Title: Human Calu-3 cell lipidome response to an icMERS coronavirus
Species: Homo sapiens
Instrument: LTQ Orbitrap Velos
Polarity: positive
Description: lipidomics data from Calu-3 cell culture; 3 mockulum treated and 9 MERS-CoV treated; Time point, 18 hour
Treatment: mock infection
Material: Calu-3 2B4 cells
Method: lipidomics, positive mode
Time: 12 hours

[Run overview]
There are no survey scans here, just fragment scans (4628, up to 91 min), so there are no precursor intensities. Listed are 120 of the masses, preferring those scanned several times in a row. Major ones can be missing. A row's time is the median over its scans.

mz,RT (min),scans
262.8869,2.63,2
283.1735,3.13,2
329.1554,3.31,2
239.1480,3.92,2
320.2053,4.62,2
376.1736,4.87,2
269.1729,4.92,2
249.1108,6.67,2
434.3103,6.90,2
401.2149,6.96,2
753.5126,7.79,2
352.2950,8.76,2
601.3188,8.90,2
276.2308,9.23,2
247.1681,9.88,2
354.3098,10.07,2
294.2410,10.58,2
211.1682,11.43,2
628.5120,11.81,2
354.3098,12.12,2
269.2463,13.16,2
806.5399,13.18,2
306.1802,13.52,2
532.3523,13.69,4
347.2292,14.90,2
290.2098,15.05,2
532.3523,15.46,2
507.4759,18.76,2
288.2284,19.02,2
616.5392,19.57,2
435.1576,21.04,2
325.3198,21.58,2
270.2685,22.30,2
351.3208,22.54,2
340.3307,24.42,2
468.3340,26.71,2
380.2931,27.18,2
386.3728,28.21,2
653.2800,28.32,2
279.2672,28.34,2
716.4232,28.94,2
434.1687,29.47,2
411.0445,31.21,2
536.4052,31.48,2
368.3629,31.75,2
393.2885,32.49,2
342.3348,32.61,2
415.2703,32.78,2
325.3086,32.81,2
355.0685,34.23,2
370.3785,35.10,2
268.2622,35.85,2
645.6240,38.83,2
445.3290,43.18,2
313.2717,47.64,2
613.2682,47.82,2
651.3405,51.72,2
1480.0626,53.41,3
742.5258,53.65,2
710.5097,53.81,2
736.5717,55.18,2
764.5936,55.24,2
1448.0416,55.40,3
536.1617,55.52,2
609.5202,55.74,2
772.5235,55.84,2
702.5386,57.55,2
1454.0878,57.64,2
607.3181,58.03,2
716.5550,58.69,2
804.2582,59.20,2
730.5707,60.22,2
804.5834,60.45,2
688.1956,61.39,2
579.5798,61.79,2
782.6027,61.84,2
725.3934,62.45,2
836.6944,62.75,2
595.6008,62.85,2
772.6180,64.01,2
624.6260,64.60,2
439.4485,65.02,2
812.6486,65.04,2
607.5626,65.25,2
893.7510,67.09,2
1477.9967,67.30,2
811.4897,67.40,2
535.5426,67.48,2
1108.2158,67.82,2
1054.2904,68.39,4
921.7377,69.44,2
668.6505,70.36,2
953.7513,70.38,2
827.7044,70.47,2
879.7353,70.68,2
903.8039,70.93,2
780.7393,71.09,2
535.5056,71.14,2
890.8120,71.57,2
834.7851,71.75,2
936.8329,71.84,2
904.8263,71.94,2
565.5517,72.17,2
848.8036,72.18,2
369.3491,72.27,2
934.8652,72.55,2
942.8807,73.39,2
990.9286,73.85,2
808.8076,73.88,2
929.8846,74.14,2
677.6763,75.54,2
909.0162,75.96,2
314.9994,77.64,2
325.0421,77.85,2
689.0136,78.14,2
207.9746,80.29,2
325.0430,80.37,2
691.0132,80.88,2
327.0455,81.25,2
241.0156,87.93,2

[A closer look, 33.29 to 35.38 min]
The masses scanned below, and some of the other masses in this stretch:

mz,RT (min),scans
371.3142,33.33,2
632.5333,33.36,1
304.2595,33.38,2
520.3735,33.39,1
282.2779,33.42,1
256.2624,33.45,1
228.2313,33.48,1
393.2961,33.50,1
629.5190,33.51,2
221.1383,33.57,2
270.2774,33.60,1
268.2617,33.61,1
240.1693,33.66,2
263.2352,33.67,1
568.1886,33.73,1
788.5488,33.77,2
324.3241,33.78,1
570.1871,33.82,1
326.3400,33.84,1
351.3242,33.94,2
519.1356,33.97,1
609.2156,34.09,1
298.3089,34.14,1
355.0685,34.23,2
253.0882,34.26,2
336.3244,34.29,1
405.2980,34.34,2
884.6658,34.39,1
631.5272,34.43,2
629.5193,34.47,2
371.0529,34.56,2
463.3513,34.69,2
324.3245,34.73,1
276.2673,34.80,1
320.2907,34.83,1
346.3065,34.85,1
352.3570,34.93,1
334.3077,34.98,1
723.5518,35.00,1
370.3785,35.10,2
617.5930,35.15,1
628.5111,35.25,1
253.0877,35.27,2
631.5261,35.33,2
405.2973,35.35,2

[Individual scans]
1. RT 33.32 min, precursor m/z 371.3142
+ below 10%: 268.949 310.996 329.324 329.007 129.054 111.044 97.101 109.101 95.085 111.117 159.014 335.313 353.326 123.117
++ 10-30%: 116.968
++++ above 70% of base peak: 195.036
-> The ion is C22H43O4+. This scan alone may not settle the call. Some main peaks are unassigned, so the spectrum may be mixed.

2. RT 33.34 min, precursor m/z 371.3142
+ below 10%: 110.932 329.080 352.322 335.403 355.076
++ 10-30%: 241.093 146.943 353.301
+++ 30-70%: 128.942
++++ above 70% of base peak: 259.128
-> The ion is C22H43O4+. This scan alone may not settle the call. Some main peaks are unassigned, so the spectrum may be mixed.

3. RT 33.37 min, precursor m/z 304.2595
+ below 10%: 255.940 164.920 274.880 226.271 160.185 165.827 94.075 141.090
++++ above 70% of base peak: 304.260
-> The ion is C18H35NNaO+. This ion alone may not settle the call.

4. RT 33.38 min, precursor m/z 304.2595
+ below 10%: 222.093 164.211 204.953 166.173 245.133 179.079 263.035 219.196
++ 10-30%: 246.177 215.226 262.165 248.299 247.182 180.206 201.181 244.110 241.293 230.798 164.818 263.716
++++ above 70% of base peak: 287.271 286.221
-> Best ion formula, uncertain: C18H35NNaO+. This ion alone may not settle the call. Some main peaks are unassigned, so the spectrum may be mixed.

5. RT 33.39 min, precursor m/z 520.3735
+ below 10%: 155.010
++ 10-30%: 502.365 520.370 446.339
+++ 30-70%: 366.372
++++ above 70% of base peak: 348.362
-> Likely the lipid LPC O-19:2 (C27H54NO6P, [M+H]+). Confidence 0.81.
Peaks:
  520.370 C27H55NO6P+ (precursor)
  502.365 C27H53NO5P+ (loss of H2O)
  446.339 C24H49NO4P+ (loss of C3H6O2)
  366.372 C24H48NO+
  348.362 C24H46N+
  155.010 C3H8O5P+

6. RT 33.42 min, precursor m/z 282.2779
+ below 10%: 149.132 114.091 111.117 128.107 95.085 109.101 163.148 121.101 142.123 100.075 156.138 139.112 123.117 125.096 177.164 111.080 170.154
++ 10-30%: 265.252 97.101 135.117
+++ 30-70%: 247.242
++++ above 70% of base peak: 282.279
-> Tentatively the lipid FA 18:1 amide (C18H35NO, [M+H]+). Confidence 0.61.
Peaks:
  282.279 C18H36NO+ (precursor)
  265.252 C18H33O+ (loss of NH3)
  247.242 C18H31+ (loss of H2O + NH3)
  170.154 C10H20NO+
  156.138 C9H18NO+
  149.132 C11H17+
  142.123 C8H16NO+
  139.112 C9H15O+
  135.117 C10H15+
  128.107 C7H14NO+
  125.096 C8H13O+
  123.117 C9H15+
  121.101 C9H13+
  114.091 C6H12NO+
  111.117 C8H15+
  111.080 C7H11O+
  109.101 C8H13+
  100.075 C5H10NO+
  97.101 C7H13+
  95.085 C7H11+

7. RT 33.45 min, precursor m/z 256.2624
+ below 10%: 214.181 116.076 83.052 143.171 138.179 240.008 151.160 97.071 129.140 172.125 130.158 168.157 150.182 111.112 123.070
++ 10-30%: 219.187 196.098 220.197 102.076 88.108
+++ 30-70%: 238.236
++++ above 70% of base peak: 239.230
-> Best ion formula, uncertain: C16H34NO+. This scan alone may not settle the call. Some main peaks are unassigned, so the spectrum may be mixed.

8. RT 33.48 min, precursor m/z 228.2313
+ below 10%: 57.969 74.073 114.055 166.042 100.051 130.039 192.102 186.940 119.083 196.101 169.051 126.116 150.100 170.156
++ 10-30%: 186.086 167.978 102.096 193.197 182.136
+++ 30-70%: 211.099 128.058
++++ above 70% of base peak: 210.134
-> Best ion formula, uncertain: C14H30NO+. Some main peaks are unassigned, so the spectrum may be mixed.

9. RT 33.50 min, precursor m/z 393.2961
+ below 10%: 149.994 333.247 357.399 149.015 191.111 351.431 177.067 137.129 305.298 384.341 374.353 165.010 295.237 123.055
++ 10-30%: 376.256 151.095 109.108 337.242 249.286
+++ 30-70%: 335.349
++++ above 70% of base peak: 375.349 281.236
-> The ion is C22H42NaO4+. This ion alone may not settle the call.

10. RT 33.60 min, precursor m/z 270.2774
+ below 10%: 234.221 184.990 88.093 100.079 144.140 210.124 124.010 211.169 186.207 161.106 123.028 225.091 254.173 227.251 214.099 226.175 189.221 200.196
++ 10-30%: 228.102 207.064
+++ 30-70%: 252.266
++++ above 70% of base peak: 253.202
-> Best ion formula, uncertain: C17H36NO+. Some main peaks are unassigned, so the spectrum may be mixed.

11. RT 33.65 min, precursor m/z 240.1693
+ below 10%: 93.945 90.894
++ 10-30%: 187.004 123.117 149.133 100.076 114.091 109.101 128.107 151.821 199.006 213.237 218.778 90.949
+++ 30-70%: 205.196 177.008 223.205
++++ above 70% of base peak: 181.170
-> Low-mass fragments fit 128.107 C7H14NO+, 123.117 C9H15+, 109.101 C8H13+, 100.076 C5H10NO+. Formula: undetermined. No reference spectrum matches.

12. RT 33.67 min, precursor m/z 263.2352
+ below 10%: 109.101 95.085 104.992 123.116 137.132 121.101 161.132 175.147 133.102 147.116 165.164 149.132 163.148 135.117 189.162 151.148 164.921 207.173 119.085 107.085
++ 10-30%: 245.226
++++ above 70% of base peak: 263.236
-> The ion is C18H31O+. Confidence 1.00.
Peaks:
  263.236 C18H31O+ (precursor)
  245.226 C18H29+ (loss of H2O)
  207.173 C14H23O+ (loss of C4H8)
  175.147 C13H19+ (loss of C5H12O)
  165.164 C12H21+ (loss of C6H10O)
  163.148 C12H19+
  161.132 C12H17+
  151.148 C11H19+
  149.132 C11H17+
  147.116 C11H15+
  137.132 C10H17+
  135.117 C10H15+
  133.102 C10H13+
  123.116 C9H15+
  121.101 C9H13+
  119.085 C9H11+
  109.101 C8H13+
  107.085 C8H11+
  95.085 C7H11+

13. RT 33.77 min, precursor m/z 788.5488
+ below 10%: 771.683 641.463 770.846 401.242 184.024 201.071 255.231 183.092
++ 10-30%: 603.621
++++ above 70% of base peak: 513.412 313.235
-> Best ion formula, uncertain: C42H78NO12+. This scan alone may not settle the call.

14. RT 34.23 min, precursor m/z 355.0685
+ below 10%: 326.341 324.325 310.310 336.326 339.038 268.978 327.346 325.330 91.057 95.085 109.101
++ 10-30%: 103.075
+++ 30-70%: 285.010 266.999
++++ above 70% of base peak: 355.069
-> Reads as siloxane background ion. Confidence 0.95.

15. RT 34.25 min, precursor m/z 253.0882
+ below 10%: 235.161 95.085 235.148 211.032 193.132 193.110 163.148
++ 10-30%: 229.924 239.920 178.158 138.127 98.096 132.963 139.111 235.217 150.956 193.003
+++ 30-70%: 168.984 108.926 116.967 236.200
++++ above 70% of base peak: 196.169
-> Low-mass fragments fit 95.085 C7H11+. Formula: undetermined. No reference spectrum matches.

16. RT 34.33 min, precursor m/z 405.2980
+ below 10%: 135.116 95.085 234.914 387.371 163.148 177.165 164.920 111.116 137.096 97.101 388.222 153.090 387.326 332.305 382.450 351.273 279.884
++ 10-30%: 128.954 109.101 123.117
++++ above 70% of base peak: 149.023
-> Best ion formula, uncertain: C25H41O4+. Confidence 0.69.
Peaks:
  163.148 C12H19+
  153.090 C9H13O2+
  149.023 C8H5O3+
  137.096 C9H13O+
  135.116 C10H15+
  123.117 C9H15+
  111.116 C8H15+
  109.101 C8H13+
  97.101 C7H13+
  95.085 C7H11+

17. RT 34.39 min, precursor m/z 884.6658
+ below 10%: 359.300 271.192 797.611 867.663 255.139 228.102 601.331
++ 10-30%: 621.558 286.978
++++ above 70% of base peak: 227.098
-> Best ion formula, uncertain: C46H94NO14+. This scan alone may not settle the call.

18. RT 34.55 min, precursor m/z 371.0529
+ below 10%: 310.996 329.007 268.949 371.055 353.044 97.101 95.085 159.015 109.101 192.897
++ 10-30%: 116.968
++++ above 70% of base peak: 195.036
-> Reads as metal adduct ion. Confidence 0.78.

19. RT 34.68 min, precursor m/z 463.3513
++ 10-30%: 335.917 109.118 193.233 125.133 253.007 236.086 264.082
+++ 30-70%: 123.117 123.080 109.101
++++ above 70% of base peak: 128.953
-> Best ion formula, uncertain: C27H47N2O4+. This scan alone may not settle the call.

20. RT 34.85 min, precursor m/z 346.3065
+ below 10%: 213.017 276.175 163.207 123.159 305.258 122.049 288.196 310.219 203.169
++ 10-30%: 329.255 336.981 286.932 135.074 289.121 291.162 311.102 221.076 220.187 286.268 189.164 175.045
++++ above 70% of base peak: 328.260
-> The ion is C21H41NNaO+. This ion alone may not settle the call. Some main peaks are unassigned, so the spectrum may be mixed.

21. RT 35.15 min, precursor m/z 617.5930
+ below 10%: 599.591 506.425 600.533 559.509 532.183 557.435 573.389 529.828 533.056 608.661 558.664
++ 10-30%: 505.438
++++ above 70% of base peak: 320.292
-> Best ion formula, uncertain: C38H78N2NaO2+. Confidence 0.53.
Peaks:
  320.292 C19H39NNaO+

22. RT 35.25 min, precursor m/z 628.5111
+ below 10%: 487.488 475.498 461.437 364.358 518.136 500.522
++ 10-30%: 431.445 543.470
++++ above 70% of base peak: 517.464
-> Reads as inorganic or metal-containing ion. This scan alone may not settle the call. Confidence 0.78.

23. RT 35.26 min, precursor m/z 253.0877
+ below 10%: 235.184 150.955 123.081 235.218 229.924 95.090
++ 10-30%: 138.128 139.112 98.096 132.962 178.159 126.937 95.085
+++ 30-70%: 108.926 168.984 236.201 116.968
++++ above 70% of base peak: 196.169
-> Low-mass fragments fit 139.112 C9H15O+, 95.085 C7H11+. Formula: undetermined. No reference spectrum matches.

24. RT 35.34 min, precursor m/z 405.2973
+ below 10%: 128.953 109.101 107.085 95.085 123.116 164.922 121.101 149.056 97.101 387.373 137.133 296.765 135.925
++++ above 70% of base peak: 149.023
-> Best ion formula, uncertain: C25H41O4+. Confidence 0.69.
Peaks:
  149.023 C8H5O3+
  109.101 C8H13+
  107.085 C8H11+

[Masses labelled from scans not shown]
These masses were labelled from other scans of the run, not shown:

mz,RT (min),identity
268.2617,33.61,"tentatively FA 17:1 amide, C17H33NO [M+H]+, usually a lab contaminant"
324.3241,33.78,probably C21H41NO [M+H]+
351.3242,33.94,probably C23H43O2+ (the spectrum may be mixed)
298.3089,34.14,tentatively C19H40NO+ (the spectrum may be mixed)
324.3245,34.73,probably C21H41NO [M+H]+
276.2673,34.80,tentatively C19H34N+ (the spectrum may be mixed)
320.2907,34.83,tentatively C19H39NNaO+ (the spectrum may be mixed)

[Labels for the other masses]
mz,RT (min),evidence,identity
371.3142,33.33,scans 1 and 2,probably C22H43O4+ (the spectrum may be mixed)
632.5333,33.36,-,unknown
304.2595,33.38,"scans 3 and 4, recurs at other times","probably C18H35NNaO+ (perhaps background, or a peak's tail)"
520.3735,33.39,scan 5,"likely LPC O-19:2, C27H54NO6P [M+H]+"
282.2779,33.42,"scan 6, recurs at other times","tentatively FA 18:1 amide, C18H35NO [M+H]+, usually a lab contaminant (perhaps background, or a peak's tail)"
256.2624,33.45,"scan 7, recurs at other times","tentatively C16H34NO+ (the spectrum may be mixed) (perhaps background, or a peak's tail)"
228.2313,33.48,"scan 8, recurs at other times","tentatively C14H30NO+ (the spectrum may be mixed) (perhaps background, or a peak's tail)"
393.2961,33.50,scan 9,probably C22H42NaO4+
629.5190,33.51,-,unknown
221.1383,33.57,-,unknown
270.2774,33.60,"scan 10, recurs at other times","tentatively C17H36NO+ (the spectrum may be mixed) (perhaps background, or a peak's tail)"
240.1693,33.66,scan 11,unknown
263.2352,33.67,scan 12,C18H31O+
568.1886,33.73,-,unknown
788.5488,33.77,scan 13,tentatively C42H78NO12+
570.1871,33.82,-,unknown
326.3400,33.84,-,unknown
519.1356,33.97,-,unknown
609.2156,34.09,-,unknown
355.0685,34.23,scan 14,probably a siloxane background ion
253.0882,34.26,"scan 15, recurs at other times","unknown (perhaps background, or a peak's tail)"
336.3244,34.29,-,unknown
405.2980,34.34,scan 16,tentatively C25H41O4+
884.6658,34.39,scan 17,tentatively C46H94NO14+
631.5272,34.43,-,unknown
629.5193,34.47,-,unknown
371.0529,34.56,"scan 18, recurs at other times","probably a metal adduct ion (perhaps background, or a peak's tail)"
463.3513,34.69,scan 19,tentatively C27H47N2O4+
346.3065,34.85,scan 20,probably C21H41NNaO+ (the spectrum may be mixed)
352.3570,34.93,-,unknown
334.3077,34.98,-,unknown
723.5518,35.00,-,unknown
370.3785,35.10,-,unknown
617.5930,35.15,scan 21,tentatively C38H78N2NaO2+
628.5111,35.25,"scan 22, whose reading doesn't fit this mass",unknown
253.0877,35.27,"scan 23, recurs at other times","unknown (perhaps background, or a peak's tail)"
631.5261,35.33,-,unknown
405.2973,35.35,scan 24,tentatively C25H41O4+